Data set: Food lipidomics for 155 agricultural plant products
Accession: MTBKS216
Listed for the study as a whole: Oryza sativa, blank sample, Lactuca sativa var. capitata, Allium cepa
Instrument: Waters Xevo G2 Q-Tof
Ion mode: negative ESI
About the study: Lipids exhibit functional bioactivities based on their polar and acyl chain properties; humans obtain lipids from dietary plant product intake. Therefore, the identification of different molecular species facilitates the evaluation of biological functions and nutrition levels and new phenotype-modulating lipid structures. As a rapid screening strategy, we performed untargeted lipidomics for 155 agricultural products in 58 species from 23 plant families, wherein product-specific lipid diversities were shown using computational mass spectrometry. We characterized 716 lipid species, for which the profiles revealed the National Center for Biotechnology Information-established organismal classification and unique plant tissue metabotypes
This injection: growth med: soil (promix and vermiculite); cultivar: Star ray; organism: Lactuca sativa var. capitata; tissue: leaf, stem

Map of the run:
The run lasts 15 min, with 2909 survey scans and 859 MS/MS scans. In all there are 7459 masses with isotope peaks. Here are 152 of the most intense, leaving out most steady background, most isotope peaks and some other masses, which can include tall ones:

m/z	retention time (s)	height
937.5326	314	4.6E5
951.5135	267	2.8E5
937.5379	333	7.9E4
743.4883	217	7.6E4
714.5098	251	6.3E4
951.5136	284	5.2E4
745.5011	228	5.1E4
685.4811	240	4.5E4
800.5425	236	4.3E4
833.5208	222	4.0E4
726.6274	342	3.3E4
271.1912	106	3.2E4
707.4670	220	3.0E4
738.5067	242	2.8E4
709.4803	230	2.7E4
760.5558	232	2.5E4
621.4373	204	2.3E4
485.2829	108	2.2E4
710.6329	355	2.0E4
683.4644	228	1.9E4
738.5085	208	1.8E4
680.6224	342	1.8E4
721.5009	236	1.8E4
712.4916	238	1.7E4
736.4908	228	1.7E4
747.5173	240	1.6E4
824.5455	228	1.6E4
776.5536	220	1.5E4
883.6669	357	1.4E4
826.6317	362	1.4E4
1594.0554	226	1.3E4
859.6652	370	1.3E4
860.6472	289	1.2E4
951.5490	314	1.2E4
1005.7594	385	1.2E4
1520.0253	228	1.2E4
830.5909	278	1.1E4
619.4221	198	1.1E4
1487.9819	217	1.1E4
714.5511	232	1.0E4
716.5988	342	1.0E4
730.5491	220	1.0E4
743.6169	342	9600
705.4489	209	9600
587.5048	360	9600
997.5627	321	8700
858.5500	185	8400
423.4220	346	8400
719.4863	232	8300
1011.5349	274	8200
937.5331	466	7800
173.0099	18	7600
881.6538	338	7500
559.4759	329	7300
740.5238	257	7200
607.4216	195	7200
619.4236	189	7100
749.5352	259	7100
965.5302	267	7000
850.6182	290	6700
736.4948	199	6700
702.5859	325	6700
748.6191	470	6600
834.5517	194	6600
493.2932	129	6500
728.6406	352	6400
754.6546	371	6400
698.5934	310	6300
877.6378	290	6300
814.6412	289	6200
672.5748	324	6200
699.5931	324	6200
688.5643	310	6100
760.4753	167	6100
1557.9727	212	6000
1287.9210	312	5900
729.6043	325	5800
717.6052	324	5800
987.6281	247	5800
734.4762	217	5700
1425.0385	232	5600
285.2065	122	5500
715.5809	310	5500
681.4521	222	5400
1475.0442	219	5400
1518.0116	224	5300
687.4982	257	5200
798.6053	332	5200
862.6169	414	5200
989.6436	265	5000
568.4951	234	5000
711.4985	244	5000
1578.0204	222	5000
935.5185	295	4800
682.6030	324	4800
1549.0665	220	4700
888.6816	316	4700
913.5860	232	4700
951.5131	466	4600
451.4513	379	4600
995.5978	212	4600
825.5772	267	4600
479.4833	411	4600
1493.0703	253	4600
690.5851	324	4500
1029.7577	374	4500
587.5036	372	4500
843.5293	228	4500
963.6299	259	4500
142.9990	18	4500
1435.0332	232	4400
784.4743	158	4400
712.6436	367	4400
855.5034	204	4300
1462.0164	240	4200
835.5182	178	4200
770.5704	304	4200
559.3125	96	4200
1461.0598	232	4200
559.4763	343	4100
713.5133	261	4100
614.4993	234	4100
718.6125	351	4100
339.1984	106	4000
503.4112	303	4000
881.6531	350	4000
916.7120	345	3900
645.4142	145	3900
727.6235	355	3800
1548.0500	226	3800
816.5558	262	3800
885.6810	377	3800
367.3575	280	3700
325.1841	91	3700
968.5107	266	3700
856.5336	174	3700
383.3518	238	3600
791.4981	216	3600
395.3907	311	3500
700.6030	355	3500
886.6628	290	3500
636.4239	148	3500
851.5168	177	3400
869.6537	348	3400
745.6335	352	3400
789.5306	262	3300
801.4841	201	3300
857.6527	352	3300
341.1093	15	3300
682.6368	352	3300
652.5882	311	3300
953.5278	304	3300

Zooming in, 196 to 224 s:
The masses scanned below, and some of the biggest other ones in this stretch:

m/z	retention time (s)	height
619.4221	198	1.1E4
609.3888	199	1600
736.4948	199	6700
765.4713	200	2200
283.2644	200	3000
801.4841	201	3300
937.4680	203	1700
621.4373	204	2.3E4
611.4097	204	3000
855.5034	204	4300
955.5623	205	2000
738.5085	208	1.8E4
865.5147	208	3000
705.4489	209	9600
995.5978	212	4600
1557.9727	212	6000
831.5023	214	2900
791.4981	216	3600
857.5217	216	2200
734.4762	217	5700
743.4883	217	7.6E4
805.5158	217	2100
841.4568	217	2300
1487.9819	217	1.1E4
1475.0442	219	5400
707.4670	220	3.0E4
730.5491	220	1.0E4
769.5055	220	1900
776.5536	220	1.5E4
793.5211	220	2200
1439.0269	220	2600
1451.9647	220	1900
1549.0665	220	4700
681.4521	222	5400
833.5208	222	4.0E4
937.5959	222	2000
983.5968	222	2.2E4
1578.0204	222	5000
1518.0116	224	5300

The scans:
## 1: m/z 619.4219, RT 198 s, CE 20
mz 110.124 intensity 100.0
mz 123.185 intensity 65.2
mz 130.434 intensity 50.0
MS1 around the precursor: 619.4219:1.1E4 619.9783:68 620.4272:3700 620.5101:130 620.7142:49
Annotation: Tentative composition C36H59O8-. A better scan would help confirm this. Some main peaks are unassigned, so the spectrum may be mixed.

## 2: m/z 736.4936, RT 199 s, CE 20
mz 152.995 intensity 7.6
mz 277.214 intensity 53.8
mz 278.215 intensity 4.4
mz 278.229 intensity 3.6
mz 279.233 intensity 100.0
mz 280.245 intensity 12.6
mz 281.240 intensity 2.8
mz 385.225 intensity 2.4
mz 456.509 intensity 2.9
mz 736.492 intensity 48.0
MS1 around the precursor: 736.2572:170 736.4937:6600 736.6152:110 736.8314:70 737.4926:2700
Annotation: C41H71NO8P-; most likely C41H72NO8P as [M-H]-. No structure assigned. Class: Glycerophospholipids.
Annotated peaks:
- 152.995 C3H6O5P-
- 279.233 C18H31O2-
- 736.492 C41H71NO8P- (precursor)

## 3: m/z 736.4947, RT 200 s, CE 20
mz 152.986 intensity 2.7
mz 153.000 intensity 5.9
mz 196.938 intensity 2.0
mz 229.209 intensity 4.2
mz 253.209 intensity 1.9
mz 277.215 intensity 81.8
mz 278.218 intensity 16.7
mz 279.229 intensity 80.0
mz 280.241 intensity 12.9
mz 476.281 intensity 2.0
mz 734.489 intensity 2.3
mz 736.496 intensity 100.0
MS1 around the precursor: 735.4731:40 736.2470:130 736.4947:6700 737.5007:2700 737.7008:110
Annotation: [M-H]- of PE 36:5, C41H72NO8P.

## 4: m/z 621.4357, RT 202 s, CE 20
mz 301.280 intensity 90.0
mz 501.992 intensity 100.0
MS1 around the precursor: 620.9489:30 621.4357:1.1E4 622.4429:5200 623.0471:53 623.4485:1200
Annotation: Tentative composition C36H61O8-. A better scan would help confirm this. Some main peaks are unassigned, so the spectrum may be mixed.

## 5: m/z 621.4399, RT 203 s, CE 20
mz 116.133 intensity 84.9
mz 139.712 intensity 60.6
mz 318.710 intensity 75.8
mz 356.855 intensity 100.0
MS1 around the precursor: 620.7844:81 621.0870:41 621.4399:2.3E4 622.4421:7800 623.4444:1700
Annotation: Tentative composition C36H61O8-. A better scan would help confirm this. Some main peaks are unassigned, so the spectrum may be mixed.

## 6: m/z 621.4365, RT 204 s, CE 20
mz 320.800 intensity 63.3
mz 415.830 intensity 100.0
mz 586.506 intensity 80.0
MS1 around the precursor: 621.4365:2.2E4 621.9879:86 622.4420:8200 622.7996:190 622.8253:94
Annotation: Tentative composition C36H61O8-. Some main peaks are unassigned, so the spectrum may be mixed.

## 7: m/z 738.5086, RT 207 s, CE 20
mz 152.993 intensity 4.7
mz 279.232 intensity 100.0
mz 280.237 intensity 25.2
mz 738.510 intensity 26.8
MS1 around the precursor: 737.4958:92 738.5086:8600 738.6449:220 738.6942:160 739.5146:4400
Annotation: C41H73NO8P-; most likely C41H74NO8P as [M-H]-. No structure assigned. Class: Glycerophospholipids.
Annotated peaks:
- 279.232 C18H31O2-
- 738.510 C41H73NO8P- (precursor)

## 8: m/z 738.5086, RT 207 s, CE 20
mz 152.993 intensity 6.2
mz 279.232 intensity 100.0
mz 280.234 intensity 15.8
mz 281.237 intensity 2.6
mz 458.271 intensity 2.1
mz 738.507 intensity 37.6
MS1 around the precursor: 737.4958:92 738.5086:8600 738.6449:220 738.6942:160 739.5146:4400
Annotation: C41H73NO8P-; most likely C41H74NO8P as [M-H]-. No structure assigned. Class: Glycerophospholipids.
Annotated peaks:
- 279.232 C18H31O2-
- 738.507 C41H73NO8P- (precursor)

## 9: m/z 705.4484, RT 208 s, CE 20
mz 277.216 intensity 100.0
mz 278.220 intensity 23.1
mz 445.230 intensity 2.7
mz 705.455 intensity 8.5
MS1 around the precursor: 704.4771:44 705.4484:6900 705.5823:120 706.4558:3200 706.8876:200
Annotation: Likely CCC=CCC=CCC=CCCCCCCCC(=O)OCC(COP(=O)(O)OC)OC(=O)CCCCCCCC=CCC=CCC=CCC or a close isomer (C40H67O8P, [M-H]-). Class: Glycerophospholipids.
Annotated peaks:
- 277.216 C18H29O2-
- 705.455 C40H66O8P- (precursor)

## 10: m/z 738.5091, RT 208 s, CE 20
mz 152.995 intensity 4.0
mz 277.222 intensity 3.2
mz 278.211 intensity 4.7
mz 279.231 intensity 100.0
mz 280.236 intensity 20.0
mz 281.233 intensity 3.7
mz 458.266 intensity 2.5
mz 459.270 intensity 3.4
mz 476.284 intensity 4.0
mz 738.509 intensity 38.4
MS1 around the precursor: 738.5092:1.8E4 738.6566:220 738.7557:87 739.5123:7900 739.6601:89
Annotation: C41H73NO8P-; most likely C41H74NO8P as [M-H]-. No structure assigned.
Annotated peaks:
- 152.995 C3H6O5P-
- 278.211 C17H28NO2-
- 279.231 C18H31O2-
- 738.509 C41H73NO8P- (precursor)

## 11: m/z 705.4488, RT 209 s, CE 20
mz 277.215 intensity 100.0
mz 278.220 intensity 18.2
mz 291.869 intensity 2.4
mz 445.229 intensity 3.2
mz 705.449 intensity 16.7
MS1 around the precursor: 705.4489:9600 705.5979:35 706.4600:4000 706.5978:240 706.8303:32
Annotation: Likely CCC=CCC=CCC=CCCCCCCCC(=O)OCC(COP(=O)(O)OC)OC(=O)CCCCCCCC=CCC=CCC=CCC or a close isomer (C40H67O8P, [M-H]-). Class: Glycerophospholipids.
Annotated peaks:
- 277.215 C18H29O2-
- 705.449 C40H66O8P- (precursor)

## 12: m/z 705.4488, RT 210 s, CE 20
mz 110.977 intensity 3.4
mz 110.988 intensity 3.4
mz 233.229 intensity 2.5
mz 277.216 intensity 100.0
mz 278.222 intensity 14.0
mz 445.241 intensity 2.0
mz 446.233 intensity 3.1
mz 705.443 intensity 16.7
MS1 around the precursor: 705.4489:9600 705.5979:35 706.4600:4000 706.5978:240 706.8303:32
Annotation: Likely CCC=CCC=CCC=CCCCCCCCC(=O)OCC(COP(=O)(O)OC)OC(=O)CCCCCCCC=CCC=CCC=CCC or a close isomer (C40H67O8P, [M-H]-). Class: Glycerophospholipids.
Annotated peaks:
- 277.216 C18H29O2-
- 705.443 C40H66O8P- (precursor)

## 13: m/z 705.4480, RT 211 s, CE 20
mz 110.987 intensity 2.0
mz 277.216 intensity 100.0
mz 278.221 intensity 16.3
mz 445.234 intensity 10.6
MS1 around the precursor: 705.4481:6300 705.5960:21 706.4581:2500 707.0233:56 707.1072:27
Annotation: Likely CCC=CCC=CCC=CCCCCCCCC(=O)OCC(COP(=O)(O)OC)OC(=O)CCCCCCCC=CCC=CCC=CCC or a close isomer (C40H67O8P, [M-H]-). Class: Glycerophospholipids.
Annotated peaks:
- 277.216 C18H29O2-
- 445.234 C22H38O7P-

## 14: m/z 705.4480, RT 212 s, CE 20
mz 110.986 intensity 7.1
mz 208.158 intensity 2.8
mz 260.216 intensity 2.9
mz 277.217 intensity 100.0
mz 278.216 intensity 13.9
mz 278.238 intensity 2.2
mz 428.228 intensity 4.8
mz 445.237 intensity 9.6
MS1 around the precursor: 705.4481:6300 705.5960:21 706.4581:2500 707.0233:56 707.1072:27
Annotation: Likely CCC=CCC=CCC=CCCCCCCCC(=O)OCC(COP(=O)(O)OC)OC(=O)CCCCCCCC=CCC=CCC=CCC or a close isomer (C40H67O8P, [M-H]-). Class: Glycerophospholipids.
Annotated peaks:
- 110.986 CH4O4P-
- 277.217 C18H29O2-
- 445.237 C22H38O7P-

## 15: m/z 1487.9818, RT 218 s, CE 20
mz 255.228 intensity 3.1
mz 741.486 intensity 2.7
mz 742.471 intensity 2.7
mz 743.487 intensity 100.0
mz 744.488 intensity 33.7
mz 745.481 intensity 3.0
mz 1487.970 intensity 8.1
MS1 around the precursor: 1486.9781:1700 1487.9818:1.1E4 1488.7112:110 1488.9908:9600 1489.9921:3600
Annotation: The ion is C80H145O20P2-. This ion alone may not settle the call. Some main peaks are unassigned, so the spectrum may be mixed.

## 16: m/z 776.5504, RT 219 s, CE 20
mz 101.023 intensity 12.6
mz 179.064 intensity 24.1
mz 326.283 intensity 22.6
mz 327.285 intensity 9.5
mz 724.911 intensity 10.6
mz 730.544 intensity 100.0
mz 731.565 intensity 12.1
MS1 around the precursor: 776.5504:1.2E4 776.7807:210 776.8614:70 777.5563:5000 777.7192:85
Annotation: The ion is C41H78NO12-. Class: Sphingolipids. A better scan would help confirm this.
Annotated peaks:
- 101.023 C4H5O3-
- 326.283 C23H36N-
- 730.544 C40H76NO10- (CH2O2 lost)

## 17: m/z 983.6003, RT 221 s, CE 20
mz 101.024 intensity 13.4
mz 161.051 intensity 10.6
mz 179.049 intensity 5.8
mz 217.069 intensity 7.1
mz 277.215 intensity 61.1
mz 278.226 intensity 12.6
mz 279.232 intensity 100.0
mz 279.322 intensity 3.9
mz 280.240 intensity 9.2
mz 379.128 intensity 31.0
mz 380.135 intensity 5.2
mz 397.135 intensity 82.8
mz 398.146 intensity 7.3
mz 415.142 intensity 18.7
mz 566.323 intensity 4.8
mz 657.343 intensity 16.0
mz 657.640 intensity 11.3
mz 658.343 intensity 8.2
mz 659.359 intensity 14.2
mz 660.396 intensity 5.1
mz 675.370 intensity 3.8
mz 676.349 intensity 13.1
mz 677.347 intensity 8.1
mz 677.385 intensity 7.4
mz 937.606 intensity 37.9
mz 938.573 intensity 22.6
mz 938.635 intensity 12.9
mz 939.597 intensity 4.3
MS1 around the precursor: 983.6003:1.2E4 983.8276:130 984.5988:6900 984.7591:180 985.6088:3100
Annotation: C49H93O15P2-; most likely C48H92O13P2 as [M+HCOO]-. No structure assigned. A better scan would help confirm this.
Annotated peaks:
- 101.024 C4H5O3-
- 161.051 C3H15O3P2-
- 277.215 C18H29O2-
- 279.232 C18H31O2-

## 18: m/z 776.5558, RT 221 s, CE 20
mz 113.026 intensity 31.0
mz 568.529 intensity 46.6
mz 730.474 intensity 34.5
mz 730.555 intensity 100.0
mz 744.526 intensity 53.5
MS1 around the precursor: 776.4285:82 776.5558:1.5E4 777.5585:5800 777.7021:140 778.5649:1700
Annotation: Tentative composition C41H78NO12-. A better scan would help confirm this.

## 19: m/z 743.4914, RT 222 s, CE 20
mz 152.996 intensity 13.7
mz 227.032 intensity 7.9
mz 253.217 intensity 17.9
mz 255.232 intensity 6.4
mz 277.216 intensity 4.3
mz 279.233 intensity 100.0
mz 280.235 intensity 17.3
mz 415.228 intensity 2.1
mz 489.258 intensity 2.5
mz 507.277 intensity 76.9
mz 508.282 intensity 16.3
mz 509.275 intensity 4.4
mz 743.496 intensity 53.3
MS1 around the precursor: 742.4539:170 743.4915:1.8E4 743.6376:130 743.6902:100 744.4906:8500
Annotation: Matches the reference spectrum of PG 16:1_18:2: C40H73O10P, ion [M-H]-. Compound class: phosphatidylglycerol (or its isomer BMP).
Annotated peaks:
- 152.996 C3H6O5P-
- 227.032 C6H12O7P-
- 253.217 C16H29O2-
- 279.233 C18H31O2-
- 489.258 C24H42O8P-

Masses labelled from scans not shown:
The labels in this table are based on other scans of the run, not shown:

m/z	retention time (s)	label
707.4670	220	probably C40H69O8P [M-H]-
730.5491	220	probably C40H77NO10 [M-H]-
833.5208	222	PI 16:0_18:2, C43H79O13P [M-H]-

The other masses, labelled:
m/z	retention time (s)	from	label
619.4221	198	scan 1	tentatively C36H59O8- (the spectrum may be mixed)
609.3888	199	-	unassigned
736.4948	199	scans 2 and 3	likely PE 36:5, C41H72NO8P [M-H]-
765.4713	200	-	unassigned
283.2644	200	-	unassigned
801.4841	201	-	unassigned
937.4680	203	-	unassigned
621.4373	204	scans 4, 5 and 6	tentatively C36H61O8- (the spectrum may be mixed)
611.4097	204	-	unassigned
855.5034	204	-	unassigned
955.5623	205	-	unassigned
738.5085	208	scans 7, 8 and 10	probably C41H74NO8P [M-H]-
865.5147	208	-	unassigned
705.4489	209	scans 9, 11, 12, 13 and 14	likely CCC=CCC=CCC=CCCCCCCCC(=O)OCC(COP(=O)(O)OC)OC(=O)CCCCCCCC=CCC=CCC=CCC or an isomer, C40H67O8P [M-H]-
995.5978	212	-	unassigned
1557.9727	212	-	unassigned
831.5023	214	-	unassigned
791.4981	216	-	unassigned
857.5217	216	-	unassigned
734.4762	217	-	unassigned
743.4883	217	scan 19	putatively PG 16:1_18:2 or its isomer BMP, C40H73O10P [M-H]-
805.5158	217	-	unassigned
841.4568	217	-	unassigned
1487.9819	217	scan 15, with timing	probably [2M-H]- of the molecule that gives 743.4883 (putatively PG 16:1_18:2 or its isomer BMP)
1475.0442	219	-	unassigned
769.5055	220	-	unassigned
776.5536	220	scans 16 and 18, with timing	probably [M+HCOO]- of the molecule that gives 730.5491 (C40H77NO10)
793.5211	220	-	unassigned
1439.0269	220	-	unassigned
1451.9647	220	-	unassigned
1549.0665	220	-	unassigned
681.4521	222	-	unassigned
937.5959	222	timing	probably [M-H]- of the molecule that gives 983.5968 (C48H92O13P2)
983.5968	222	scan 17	probably C48H92O13P2 [M+HCOO]-
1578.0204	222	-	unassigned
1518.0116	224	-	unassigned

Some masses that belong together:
- At 217 s, 2 masses probably come from one molecule, putatively PG 16:1_18:2 or its isomer BMP (C40H73O10P): 743.4883 [M-H]- and 1487.9819 [2M-H]-.
- At 220 s, 2 masses probably come from one molecule, C40H77NO10: 730.5491 [M-H]- and 776.5536 [M+HCOO]-.
- At 222 s, 2 masses probably come from one molecule, C48H92O13P2: 983.5968 [M+HCOO]- and 937.5959 [M-H]-.